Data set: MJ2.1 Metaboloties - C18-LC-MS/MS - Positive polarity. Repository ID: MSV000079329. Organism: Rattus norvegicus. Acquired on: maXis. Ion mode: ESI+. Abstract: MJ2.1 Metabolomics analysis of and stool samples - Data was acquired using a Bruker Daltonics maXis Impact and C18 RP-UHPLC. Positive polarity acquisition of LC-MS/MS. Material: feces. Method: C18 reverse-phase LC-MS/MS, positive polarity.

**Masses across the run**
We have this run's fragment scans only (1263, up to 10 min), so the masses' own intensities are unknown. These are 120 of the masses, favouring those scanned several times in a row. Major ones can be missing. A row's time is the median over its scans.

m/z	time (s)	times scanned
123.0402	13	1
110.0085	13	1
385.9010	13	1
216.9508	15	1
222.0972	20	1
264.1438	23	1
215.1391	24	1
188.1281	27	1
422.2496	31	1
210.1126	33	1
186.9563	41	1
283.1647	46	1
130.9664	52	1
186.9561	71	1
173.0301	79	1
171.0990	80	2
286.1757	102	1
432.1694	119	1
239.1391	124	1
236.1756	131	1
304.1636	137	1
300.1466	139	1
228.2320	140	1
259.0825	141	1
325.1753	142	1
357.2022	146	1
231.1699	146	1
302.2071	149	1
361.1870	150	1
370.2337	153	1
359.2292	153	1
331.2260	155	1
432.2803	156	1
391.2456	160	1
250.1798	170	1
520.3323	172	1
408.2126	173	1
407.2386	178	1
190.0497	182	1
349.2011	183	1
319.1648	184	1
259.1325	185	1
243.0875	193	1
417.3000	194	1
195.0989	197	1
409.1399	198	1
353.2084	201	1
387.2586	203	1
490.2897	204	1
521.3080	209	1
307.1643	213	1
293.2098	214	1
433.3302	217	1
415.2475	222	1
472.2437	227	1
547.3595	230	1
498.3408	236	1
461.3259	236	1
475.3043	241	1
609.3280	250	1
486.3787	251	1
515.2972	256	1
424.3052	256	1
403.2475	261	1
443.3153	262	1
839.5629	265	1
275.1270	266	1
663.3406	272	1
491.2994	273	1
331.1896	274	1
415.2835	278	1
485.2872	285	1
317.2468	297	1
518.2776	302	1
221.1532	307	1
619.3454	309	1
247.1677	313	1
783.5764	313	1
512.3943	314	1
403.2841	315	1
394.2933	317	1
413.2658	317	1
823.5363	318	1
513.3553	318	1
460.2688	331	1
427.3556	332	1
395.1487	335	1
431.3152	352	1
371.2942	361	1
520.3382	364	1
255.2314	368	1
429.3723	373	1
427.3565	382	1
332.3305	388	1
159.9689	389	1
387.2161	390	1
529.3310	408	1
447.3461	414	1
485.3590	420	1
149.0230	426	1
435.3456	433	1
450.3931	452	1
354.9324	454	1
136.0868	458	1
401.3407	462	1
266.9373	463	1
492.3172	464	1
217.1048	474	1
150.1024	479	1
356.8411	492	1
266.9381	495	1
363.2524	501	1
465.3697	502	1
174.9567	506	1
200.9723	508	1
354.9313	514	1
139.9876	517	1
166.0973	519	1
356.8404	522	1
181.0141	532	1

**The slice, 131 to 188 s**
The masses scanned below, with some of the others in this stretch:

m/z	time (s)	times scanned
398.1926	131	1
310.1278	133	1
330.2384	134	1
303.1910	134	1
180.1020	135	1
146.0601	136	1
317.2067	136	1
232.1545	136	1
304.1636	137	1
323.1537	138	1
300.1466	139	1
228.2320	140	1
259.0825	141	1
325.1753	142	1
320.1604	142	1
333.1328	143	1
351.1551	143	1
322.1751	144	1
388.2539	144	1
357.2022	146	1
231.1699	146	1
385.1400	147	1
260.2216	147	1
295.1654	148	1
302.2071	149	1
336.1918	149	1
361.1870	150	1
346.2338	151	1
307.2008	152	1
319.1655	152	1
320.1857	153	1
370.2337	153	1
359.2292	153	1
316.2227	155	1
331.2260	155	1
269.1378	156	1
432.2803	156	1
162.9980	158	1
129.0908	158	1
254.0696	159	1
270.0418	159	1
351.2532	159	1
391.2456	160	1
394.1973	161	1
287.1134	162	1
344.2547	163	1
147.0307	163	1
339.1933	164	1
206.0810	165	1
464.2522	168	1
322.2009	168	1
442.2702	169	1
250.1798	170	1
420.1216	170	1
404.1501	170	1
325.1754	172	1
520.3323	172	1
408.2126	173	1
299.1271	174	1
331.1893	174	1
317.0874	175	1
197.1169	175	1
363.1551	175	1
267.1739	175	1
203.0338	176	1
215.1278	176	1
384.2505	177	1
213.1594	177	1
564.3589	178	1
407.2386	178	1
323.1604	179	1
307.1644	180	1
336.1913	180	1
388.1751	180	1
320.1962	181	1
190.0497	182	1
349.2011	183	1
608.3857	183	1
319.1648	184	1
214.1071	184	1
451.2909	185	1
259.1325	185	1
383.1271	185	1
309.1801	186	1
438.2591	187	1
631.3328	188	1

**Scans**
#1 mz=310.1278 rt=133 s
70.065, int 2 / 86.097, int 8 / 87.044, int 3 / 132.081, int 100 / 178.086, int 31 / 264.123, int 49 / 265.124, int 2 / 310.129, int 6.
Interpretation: Best formula C15H19NO6 as [M+H]+; not identified further.
Peak formulas, by exact mass: 86.097 = C5H12N+; 132.081 = C9H10N+; 178.086 = C10H12NO2+; 264.123 = C14H18NO4+ (loss of CH2O2); 310.129 = C15H20NO6+ precursor

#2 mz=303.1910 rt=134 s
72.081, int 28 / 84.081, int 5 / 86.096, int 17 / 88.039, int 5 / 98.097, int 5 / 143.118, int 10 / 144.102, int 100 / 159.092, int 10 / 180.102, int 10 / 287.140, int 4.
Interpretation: Likely formula C14H26N2O5 ([M+H]+, ion C14H27N2O5+).
Peak formulas, by exact mass: 72.081 = C4H10N+; 84.081 = C5H10N+; 86.096 = C5H12N+; 88.039 = C3H6NO2+; 98.097 = C6H12N+; 143.118 = C7H15N2O+; 144.102 = C7H14NO2+; 159.092 = C10H11N2+

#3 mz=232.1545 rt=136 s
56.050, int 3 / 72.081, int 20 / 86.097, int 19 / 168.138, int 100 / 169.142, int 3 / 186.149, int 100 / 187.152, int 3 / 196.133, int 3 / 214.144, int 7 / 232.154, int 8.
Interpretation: Ion formula C11H22NO4+; adduct and structure open. Likely class: Carboxylic acids and derivatives.
Peak formulas, by exact mass: 72.081 = C4H10N+; 86.097 = C5H12N+; 168.138 = C10H18NO+ (loss of CH2O2 + H2O); 186.149 = C10H20NO2+ (loss of CH2O2); 214.144 = C11H20NO3+ (loss of H2O); 232.154 = C11H22NO4+ precursor

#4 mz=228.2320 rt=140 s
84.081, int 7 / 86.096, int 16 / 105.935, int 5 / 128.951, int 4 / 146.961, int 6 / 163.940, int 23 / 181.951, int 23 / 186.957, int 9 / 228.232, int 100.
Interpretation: Likely inorganic or metal-containing ion.

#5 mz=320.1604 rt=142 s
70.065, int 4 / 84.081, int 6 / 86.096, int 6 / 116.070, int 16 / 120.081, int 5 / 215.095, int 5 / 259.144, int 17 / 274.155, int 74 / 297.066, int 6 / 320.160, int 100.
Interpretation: Best formula C16H21N3O4 as [M+H]+; not identified further.
Peak formulas, by exact mass: 70.065 = C4H8N+; 84.081 = C5H10N+; 86.096 = C5H12N+; 116.070 = C5H10NO2+; 120.081 = C8H10N+; 259.144 = C15H19N2O2+ (loss of CH3NO2); 274.155 = C15H20N3O2+ (loss of CH2O2); 320.160 = C16H22N3O4+ precursor

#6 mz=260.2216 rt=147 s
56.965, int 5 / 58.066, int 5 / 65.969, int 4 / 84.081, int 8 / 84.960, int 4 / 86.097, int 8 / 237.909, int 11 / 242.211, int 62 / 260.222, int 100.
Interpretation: Ion formula C14H30NO3+; adduct and structure open.
Peak formulas, by exact mass: 58.066 = C3H8N+; 84.081 = C5H10N+; 86.097 = C5H12N+; 242.211 = C14H28NO2+ (loss of H2O); 260.222 = C14H30NO3+ precursor

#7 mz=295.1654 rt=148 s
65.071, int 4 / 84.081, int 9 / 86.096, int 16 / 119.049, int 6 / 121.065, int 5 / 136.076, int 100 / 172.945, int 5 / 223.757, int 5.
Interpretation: H-Tyr-Leu-OH, CC(C)CC(NC(=O)C(N)Cc1ccc(O)cc1)C(=O)O or a close isomer (C15H22N2O4, [M+H]+). Likely class: Carboxylic acids and derivatives.
Candidates for C15H22N2O4 [M+H]+, with the chance of each: H-Tyr-Leu-OH, CC(C)CC(NC(=O)C(N)Cc1ccc(O)cc1)C(=O)O (39%); H-Tyr-Ile-OH, CCC(C)C(NC(=O)C(N)Cc1ccc(O)cc1)C(=O)O (9%); not listed (52%)
Peak formulas, by exact mass: 84.081 = C5H10N+; 86.096 = C5H12N+; 119.049 = C8H7O+; 121.065 = C8H9O+; 136.076 = C8H10NO+

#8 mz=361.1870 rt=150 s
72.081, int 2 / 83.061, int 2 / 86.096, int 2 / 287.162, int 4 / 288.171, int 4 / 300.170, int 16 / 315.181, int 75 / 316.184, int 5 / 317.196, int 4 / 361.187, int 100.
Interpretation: Best ion formula, uncertain: C18H25N4O4+.
Peak formulas, by exact mass: 288.171 = C16H22N3O2+ (loss of C2H3NO2); 300.170 = C17H22N3O2+ (loss of CH3NO2); 315.181 = C17H23N4O2+ (loss of CH2O2); 317.196 = C17H25N4O2+ (loss of CO2); 361.187 = C18H25N4O4+ precursor

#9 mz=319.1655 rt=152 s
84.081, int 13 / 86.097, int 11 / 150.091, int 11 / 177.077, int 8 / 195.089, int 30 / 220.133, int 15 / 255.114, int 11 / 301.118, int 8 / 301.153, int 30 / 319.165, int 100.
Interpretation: Ion formula C17H23N2O4+; adduct and structure open. Another ion of the same compound would help confirm this.
Peak formulas, by exact mass: 84.081 = C5H10N+; 86.097 = C5H12N+; 150.091 = C9H12NO+; 177.077 = C10H11NO2+•; 195.089 = C10H13NO3+•; 220.133 = C13H18NO2+ (loss of C4H5NO2); 319.165 = C17H23N2O4+ precursor

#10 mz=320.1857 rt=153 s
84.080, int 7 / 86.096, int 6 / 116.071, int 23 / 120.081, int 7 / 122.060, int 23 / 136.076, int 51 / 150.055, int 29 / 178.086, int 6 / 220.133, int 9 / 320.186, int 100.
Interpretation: Ion formula C18H26NO4+; adduct and structure open.
Peak formulas, by exact mass: 84.080 = C5H10N+; 86.096 = C5H12N+; 116.071 = C5H10NO2+; 120.081 = C8H10N+; 122.060 = C7H8NO+; 136.076 = C8H10NO+; 150.055 = C8H8NO2+; 178.086 = C10H12NO2+; 220.133 = C13H18NO2+; 320.186 = C18H26NO4+ precursor

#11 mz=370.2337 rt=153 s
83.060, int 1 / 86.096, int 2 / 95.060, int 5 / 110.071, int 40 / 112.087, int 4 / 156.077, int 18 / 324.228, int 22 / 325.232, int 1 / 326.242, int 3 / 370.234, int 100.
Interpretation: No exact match. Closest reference: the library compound, CCCCCCCCCCCC(=O)NC(Cc1c[nH]cn1)C(=O)O ([M+H]+ 338.2438), shifted by +31.9898 (+O2). Likely C18H31N3O5, observed as [M+H]+. Likely change: two more oxygens. The scaffold is a hypothesis.
Peak formulas, by exact mass: 83.060 = C4H7N2+; 95.060 = C5H7N2+; 110.071 = C5H8N3+; 112.087 = C5H10N3+; 156.077 = C6H10N3O2+; 324.228 = C17H30N3O3+ (loss of CH2O2); 370.234 = C18H32N3O5+ precursor

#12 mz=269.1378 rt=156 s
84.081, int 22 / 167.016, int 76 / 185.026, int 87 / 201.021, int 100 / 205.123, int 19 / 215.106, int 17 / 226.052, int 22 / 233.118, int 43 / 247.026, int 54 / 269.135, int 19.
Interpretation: Precursor loses 3 H2O to 215.106, CH2O2 + H2O to 205.123. By mass alone: 84.081 C5H10N+.

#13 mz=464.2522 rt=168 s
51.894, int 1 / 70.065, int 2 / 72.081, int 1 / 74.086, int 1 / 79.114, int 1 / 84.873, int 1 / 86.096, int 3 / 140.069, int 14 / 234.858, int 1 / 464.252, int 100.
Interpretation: Likely formula C25H35N3O4 ([M+Na]+, ion C25H35N3NaO4+). Likely class: Phenols. Another ion of the same compound would help confirm this.
Peak formulas, by exact mass: 70.065 = C4H8N+; 72.081 = C4H10N+; 86.096 = C5H12N+; 140.069 = C5H11NNaO2+; 464.252 = C25H35N3NaO4+ precursor

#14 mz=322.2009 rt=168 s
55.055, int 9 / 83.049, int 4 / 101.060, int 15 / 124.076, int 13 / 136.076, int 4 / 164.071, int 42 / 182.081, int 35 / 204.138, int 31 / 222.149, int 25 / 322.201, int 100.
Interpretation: Ion formula C18H28NO4+; adduct and structure open.
Peak formulas, by exact mass: 55.055 = C4H7+; 83.049 = C5H7O+; 101.060 = C5H9O2+; 124.076 = C7H10NO+; 136.076 = C8H10NO+; 164.071 = C9H10NO2+; 182.081 = C9H12NO3+; 204.138 = C13H18NO+; 222.149 = C13H20NO2+; 322.201 = C18H28NO4+ precursor

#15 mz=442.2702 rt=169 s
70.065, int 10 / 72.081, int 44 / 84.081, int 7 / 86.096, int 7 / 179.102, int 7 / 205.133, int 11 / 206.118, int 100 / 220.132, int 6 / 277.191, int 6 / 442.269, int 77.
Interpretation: Appears at about the same time as scan 13, and together they fit one molecule, C25H35N3O4, as [M+Na]+ there and [M+H]+ here. The ion is then C25H36N3O4+.
Candidates for C25H35N3O4 [M+H]+, with the chance of each: NCCCCN(CCCNC(=O)CCc1ccc(O)cc1)C(=O)CCc1ccc(O)cc1 (in silico) (17%); O=C(CCc1ccc(O)cc1)NCCCCNCCCNC(=O)CCc1ccc(O)cc1 (in silico) (3%); not listed (80%)
Peak formulas, by exact mass: 70.065 = C4H8N+; 72.081 = C4H10N+; 84.081 = C5H10N+; 86.096 = C5H12N+; 179.102 = C6H15N2O4+; 205.133 = C12H17N2O+; 206.118 = C12H16NO2+; 220.132 = C13H18NO2+; 277.191 = C16H25N2O2+; 442.269 = C25H36N3O4+ precursor

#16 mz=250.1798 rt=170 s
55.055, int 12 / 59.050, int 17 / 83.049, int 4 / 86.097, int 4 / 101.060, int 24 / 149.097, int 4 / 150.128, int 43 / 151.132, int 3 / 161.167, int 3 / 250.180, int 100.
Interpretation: Ion formula C15H24NO2+; adduct and structure open.
Peak formulas, by exact mass: 55.055 = C4H7+; 59.050 = C3H7O+; 83.049 = C5H7O+; 86.097 = C5H12N+; 101.060 = C5H9O2+; 149.097 = C10H13O+; 150.128 = C10H16N+; 250.180 = C15H24NO2+ precursor

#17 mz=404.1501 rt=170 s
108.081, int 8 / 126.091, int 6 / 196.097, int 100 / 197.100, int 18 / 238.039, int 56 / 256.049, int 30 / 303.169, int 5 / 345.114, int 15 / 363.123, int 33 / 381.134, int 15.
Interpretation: By mass alone: 126.091 C7H12NO+, 108.081 C7H10N+.

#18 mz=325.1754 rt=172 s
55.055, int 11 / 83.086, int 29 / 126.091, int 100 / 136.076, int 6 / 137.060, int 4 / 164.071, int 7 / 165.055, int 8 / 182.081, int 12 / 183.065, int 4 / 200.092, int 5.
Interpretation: Best ion formula, uncertain: C16H25N2O5+.
Peak formulas, by exact mass: 55.055 = C4H7+; 83.086 = C6H11+; 126.091 = C7H12NO+; 136.076 = C8H10NO+; 164.071 = C9H10NO2+; 165.055 = C9H9O3+; 182.081 = C9H12NO3+; 200.092 = C9H14NO4+

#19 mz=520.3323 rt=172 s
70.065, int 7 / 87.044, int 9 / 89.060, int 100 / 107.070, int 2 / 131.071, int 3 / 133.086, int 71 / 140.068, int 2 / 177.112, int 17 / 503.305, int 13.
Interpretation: Ion formula C22H50NO12+; adduct and structure open. Likely class: Organooxygen compounds.
Peak formulas, by exact mass: 87.044 = C4H7O2+; 89.060 = C4H9O2+; 133.086 = C6H13O3+; 177.112 = C8H17O4+; 503.305 = C22H47O12+ (loss of NH3)

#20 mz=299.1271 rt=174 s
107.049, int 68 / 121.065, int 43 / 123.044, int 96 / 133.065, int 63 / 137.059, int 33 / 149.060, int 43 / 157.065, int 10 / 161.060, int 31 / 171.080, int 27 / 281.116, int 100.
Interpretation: Ion formula C18H19O4+; adduct and structure open.
Peak formulas, by exact mass: 107.049 = C7H7O+; 121.065 = C8H9O+; 123.044 = C7H7O2+; 133.065 = C9H9O+; 137.059 = C8H9O2+; 149.060 = C9H9O2+; 157.065 = C11H9O+; 161.060 = C10H9O2+; 171.080 = C12H11O+; 281.116 = C18H17O3+ (loss of H2O)

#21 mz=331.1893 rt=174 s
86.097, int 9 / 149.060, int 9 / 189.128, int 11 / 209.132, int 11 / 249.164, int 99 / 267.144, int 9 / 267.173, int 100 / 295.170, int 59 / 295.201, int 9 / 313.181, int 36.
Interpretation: Ion formula C20H27O4+; adduct and structure open.
Peak formulas, by exact mass: 149.060 = C9H9O2+; 189.128 = C13H17O+; 209.132 = C16H17+; 249.164 = C19H21+; 267.173 = C19H23O+ (loss of CH2O2 + H2O); 295.170 = C20H23O2+ (loss of 2 H2O)

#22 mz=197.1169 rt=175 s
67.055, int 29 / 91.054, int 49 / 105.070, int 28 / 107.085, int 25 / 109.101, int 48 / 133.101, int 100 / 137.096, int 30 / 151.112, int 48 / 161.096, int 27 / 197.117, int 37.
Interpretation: Ion formula C11H17O3+; adduct and structure open.
Candidates for C11H16O3 [M+H]+, with the chance of each: Loliolide, CC1(C)CC(O)CC2(C)OC(=O)C=C12 (26%); 1-oxacyclododec-9-ene-2,12-dione, O=C1CC=CCCCCCCC(=O)O1 (4%); not listed (70%)
Peak formulas, by exact mass: 67.055 = C5H7+; 91.054 = C7H7+; 105.070 = C8H9+ (loss of C3H8O3); 107.085 = C8H11+ (loss of C3H6O3); 109.101 = C8H13+ (loss of C3H4O3); 133.101 = C10H13+ (loss of CH2O2 + H2O); 137.096 = C9H13O+ (loss of C2H4O2); 151.112 = C10H15O+ (loss of CH2O2); 161.096 = C11H13O+ (loss of 2 H2O); 197.117 = C11H17O3+ precursor

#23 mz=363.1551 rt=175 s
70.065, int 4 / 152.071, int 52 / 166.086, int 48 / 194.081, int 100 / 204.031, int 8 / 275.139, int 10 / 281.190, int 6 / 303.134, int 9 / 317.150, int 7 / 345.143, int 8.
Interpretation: Best ion formula, uncertain: C18H23N2O6+.
Peak formulas, by exact mass: 152.071 = C8H10NO2+; 166.086 = C9H12NO2+; 194.081 = C10H12NO3+; 275.139 = C15H19N2O3+ (loss of C3H4O3); 303.134 = C16H19N2O4+ (loss of C2H4O2); 317.150 = C17H21N2O4+ (loss of CH2O2); 345.143 = C18H21N2O5+ (loss of H2O)

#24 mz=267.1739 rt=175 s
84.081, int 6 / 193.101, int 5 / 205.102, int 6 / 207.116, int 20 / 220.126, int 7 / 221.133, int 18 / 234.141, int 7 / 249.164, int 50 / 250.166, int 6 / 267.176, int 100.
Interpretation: The ion is best explained as C19H23O+.
Peak formulas, by exact mass: 193.101 = C15H13+ (loss of C4H10O); 205.102 = C16H13+; 207.116 = C16H15+ (loss of C3H8O); 221.133 = C17H17+ (loss of C2H6O); 234.141 = C18H18+•; 249.164 = C19H21+ (loss of H2O); 267.176 = C19H23O+ precursor

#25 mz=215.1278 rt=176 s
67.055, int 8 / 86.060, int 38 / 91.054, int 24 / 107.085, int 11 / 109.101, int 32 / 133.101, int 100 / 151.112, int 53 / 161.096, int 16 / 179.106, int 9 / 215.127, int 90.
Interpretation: Likely formula C11H18O4 ([M+H]+, ion C11H19O4+).
Peak formulas, by exact mass: 67.055 = C5H7+; 91.054 = C7H7+; 107.085 = C8H11+; 109.101 = C8H13+; 133.101 = C10H13+; 151.112 = C10H15O+ (loss of CH2O2 + H2O); 161.096 = C11H13O+ (loss of 3 H2O); 179.106 = C11H15O2+ (loss of 2 H2O); 215.127 = C11H19O4+ precursor

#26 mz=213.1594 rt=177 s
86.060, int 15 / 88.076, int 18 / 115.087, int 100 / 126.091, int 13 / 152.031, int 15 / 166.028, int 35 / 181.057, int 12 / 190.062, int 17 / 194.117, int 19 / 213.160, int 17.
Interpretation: Ion formula C11H21N2O2+; adduct and structure open.
Candidates for C11H20N2O2 [M+H]+, with the chance of each: CCCCCC(=O)NC1CCCNC1=O (in silico) (14%); not listed (86%)
Peak formulas, by exact mass: 86.060 = C4H8NO+; 88.076 = C4H10NO+; 115.087 = C5H11N2O+ (loss of C6H10O); 126.091 = C7H12NO+ (loss of C4H9NO); 213.160 = C11H21N2O2+ precursor

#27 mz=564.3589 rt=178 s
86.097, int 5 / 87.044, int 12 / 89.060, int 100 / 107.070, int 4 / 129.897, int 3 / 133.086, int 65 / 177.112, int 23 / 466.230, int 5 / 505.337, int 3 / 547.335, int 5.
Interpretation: [M+NH4]+ of C24H50O13: dodecaethylene glycol, OCCOCCOCCOCCOCCOCCOCCOCCOCCOCCOCCOCCO. Likely class: Organooxygen compounds.
Candidates for C24H50O13 [M+NH4]+, with the chance of each: dodecaethylene glycol, OCCOCCOCCOCCOCCOCCOCCOCCOCCOCCOCCOCCO (95%); not listed (5%)
Peak formulas, by exact mass: 87.044 = C4H7O2+; 89.060 = C4H9O2+; 133.086 = C6H13O3+; 177.112 = C8H17O4+

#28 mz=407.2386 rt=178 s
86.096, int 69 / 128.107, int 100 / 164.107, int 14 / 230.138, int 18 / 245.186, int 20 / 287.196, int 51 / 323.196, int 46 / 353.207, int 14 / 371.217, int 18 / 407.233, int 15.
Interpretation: Likely formula C18H34N2O8 ([M+H]+, ion C18H35N2O8+).
Peak formulas, by exact mass: 86.096 = C5H12N+; 128.107 = C7H14NO+; 164.107 = C10H14NO+; 230.138 = C11H20NO4+; 245.186 = C12H25N2O3+; 287.196 = C14H27N2O4+; 323.196 = C17H27N2O4+; 353.207 = C18H29N2O5+ (loss of 3 H2O); 371.217 = C18H31N2O6+ (loss of 2 H2O)

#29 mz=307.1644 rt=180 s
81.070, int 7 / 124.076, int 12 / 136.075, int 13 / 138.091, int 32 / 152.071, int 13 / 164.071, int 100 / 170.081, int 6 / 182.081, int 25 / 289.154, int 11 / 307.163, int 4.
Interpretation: Ion formula C16H23N2O4+; adduct and structure open.
Peak formulas, by exact mass: 81.070 = C6H9+; 124.076 = C7H10NO+; 136.075 = C8H10NO+; 138.091 = C8H12NO+; 152.071 = C8H10NO2+; 164.071 = C9H10NO2+; 170.081 = C8H12NO3+; 182.081 = C9H12NO3+; 289.154 = C16H21N2O3+ (loss of H2O); 307.163 = C16H23N2O4+ precursor

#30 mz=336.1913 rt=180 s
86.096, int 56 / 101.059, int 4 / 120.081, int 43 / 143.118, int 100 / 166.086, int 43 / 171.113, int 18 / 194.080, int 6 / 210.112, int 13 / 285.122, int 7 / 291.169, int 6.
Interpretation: Likely formula C17H25N3O4 ([M+H]+, ion C17H26N3O4+).
Candidates for C17H25N3O4 [M+H]+, with the chance of each: Gly-Leu-Phe, CC(C)CC(NC(=O)CN)C(=O)NC(Cc1ccccc1)C(=O)O (20%); Leu-Gly-Phe, CC(C)CC(N)C(=O)NCC(=O)NC(Cc1ccccc1)C(=O)O (5%); Val-Ala-Phe, CC(NC(=O)C(N)C(C)C)C(=O)NC(Cc1ccccc1)C(=O)O (4%); not listed (71%)
Peak formulas, by exact mass: 86.096 = C5H12N+; 101.059 = C5H9O2+; 120.081 = C8H10N+; 143.118 = C7H15N2O+; 166.086 = C9H12NO2+; 171.113 = C8H15N2O2+; 194.080 = C10H12NO3+; 210.112 = C11H16NO3+; 291.169 = C16H23N2O3+ (loss of CH3NO)

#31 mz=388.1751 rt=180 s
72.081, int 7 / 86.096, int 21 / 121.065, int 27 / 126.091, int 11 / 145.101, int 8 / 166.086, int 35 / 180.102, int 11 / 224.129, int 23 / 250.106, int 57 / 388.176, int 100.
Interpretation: Best ion formula, uncertain: C21H26NO6+.
Peak formulas, by exact mass: 72.081 = C4H10N+; 86.096 = C5H12N+; 121.065 = C8H9O+; 126.091 = C7H12NO+; 145.101 = C11H13+; 166.086 = C9H12NO2+; 180.102 = C10H14NO2+; 224.129 = C12H18NO3+; 250.106 = C13H16NO4+; 388.176 = C21H26NO6+ precursor

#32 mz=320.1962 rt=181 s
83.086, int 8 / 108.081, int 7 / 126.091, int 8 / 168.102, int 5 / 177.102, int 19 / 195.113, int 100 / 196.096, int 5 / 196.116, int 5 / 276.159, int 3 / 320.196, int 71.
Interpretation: Ion C17H26N3O3+; neutral C17H25N3O3, RDBE 7; structure open.
Peak formulas, by exact mass: 83.086 = C6H11+; 108.081 = C7H10N+; 126.091 = C7H12NO+; 168.102 = C9H14NO2+; 177.102 = C10H13N2O+; 195.113 = C10H15N2O2+; 196.096 = C10H14NO3+; 320.196 = C17H26N3O3+ precursor

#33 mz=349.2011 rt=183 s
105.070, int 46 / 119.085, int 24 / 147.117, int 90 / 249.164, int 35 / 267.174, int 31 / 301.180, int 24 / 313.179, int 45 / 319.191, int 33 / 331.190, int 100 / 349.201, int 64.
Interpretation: Ion formula C20H29O5+; adduct and structure open.
Peak formulas, by exact mass: 105.070 = C8H9+; 119.085 = C9H11+; 147.117 = C11H15+; 249.164 = C19H21+; 267.174 = C19H23O+; 301.180 = C19H25O3+ (loss of CH4O2); 313.179 = C20H25O3+ (loss of 2 H2O); 319.191 = C19H27O4+ (loss of CH2O); 331.190 = C20H27O4+ (loss of H2O); 349.201 = C20H29O5+ precursor

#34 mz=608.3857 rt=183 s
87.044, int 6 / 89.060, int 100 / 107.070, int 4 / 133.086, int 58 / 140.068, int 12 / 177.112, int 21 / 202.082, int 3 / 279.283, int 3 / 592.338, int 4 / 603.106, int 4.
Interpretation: [M+NH4]+ of C26H54O14: HO-PEG13-OH, OCCOCCOCCOCCOCCOCCOCCOCCOCCOCCOCCOCCOCCO. Likely class: Organooxygen compounds.
Candidates for C26H54O14 [M+NH4]+, with the chance of each: HO-PEG13-OH, OCCOCCOCCOCCOCCOCCOCCOCCOCCOCCOCCOCCOCCO (95%); not listed (5%)
Peak formulas, by exact mass: 87.044 = C4H7O2+; 89.060 = C4H9O2+; 133.086 = C6H13O3+; 177.112 = C8H17O4+

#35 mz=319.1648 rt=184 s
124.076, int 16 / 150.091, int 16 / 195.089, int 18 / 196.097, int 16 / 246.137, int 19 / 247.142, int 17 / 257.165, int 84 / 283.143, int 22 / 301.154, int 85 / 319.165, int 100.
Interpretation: Best ion formula, uncertain: C17H23N2O4+.
Candidates for C17H22N2O4 [M+H]+, with the chance of each: CCc1c(Cc2[nH]c(C(=O)O)c(C)c2CC)[nH]c(C(=O)O)c1C (15%); Cc1[nH]c(C(=O)O)c(C)c1CCCc1c(C)[nH]c(C(=O)O)c1C (4%); not listed (81%)
Peak formulas, by exact mass: 124.076 = C7H10NO+; 150.091 = C9H12NO+; 195.089 = C10H13NO3+•; 196.097 = C10H14NO3+; 246.137 = C14H18N2O2+•; 257.165 = C16H21N2O+ (loss of CH2O3); 283.143 = C17H19N2O2+ (loss of 2 H2O); 301.154 = C17H21N2O3+ (loss of H2O); 319.165 = C17H23N2O4+ precursor

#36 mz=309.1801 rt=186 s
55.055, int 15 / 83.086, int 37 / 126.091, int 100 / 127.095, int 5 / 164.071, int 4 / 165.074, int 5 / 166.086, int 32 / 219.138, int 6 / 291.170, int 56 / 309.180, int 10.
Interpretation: Level 4: C16H24N2O4 | [M+H]+.
Peak formulas, by exact mass: 55.055 = C4H7+; 83.086 = C6H11+; 126.091 = C7H12NO+; 164.071 = C9H10NO2+; 166.086 = C9H12NO2+; 219.138 = C14H19O2+ (loss of C2H6N2O2); 291.170 = C16H23N2O3+ (loss of H2O); 309.180 = C16H25N2O4+ precursor

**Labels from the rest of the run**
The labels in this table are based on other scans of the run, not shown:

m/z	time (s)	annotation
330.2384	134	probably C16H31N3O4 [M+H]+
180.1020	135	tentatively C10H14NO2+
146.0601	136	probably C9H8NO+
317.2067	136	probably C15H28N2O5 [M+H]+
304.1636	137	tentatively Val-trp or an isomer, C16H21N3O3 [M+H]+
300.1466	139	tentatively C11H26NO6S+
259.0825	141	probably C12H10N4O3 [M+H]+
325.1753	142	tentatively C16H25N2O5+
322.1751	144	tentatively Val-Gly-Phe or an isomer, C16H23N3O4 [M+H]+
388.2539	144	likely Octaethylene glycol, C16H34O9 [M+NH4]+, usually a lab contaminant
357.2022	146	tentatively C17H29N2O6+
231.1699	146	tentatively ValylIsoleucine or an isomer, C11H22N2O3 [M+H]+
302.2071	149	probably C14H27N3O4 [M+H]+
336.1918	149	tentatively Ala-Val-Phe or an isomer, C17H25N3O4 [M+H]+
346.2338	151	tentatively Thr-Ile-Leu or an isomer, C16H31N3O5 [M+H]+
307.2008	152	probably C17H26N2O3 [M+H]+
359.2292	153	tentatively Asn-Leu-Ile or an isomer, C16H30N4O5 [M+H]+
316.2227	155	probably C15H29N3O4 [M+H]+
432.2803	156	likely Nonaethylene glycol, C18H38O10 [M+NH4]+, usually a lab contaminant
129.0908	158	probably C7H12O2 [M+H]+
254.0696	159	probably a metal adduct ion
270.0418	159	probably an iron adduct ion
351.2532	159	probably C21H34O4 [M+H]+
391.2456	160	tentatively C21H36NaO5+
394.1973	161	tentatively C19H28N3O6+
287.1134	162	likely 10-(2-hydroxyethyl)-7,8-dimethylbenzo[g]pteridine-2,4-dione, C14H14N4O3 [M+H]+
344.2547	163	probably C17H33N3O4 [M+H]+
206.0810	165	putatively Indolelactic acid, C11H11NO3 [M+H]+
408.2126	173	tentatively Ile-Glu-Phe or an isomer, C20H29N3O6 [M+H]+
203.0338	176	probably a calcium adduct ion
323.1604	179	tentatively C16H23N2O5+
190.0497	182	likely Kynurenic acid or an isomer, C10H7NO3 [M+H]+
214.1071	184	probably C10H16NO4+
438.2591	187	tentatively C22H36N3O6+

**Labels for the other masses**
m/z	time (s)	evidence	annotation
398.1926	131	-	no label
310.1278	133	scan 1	probably C15H19NO6 [M+H]+
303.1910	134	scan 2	probably C14H26N2O5 [M+H]+
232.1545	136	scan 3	C11H22NO4+
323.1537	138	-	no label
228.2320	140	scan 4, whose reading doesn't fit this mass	no label
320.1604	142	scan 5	probably C16H21N3O4 [M+H]+
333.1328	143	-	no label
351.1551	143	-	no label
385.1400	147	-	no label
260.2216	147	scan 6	C14H30NO3+
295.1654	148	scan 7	H-Tyr-Leu-OH or an isomer, C15H22N2O4 [M+H]+
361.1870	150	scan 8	tentatively C18H25N4O4+
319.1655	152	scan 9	probably C17H23N2O4+
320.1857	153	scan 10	C18H26NO4+
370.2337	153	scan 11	probably C18H31N3O5 [M+H]+
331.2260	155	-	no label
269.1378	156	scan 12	no label
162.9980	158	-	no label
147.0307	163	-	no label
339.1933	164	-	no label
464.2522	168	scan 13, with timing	probably [M+Na]+ of the molecule that gives 442.2702 (C25H35N3O4)
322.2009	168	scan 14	C18H28NO4+
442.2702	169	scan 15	probably C25H35N3O4 [M+H]+
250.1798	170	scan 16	C15H24NO2+
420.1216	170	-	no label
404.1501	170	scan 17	no label
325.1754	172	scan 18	tentatively C16H25N2O5+
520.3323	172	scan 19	C22H50NO12+
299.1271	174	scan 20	C18H19O4+
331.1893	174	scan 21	C20H27O4+
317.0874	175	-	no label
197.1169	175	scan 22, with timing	probably [M+H-H2O]+ of the molecule that gives 215.1278 (C11H18O4)
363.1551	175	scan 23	tentatively C18H23N2O6+
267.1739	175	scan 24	C19H23O+
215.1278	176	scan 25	probably C11H18O4 [M+H]+
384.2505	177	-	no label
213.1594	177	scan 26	C11H21N2O2+
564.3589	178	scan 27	dodecaethylene glycol, C24H50O13 [M+NH4]+, usually a lab contaminant
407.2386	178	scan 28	probably C18H34N2O8 [M+H]+
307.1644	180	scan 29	C16H23N2O4+
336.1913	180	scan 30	probably C17H25N3O4 [M+H]+
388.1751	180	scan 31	tentatively C21H26NO6+
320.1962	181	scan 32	C17H26N3O3+
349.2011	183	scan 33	C20H29O5+
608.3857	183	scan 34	HO-PEG13-OH, C26H54O14 [M+NH4]+, usually a lab contaminant
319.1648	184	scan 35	tentatively C17H23N2O4+
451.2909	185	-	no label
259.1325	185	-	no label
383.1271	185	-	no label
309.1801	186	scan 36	probably C16H24N2O4 [M+H]+
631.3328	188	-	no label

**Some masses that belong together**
- At 169 s, 2 masses probably come from one molecule, C25H35N3O4: 442.2702 [M+H]+ and 464.2522 [M+Na]+.
- At 176 s, 2 masses probably come from one molecule, C11H18O4: 215.1278 [M+H]+ and 197.1169 [M+H-H2O]+.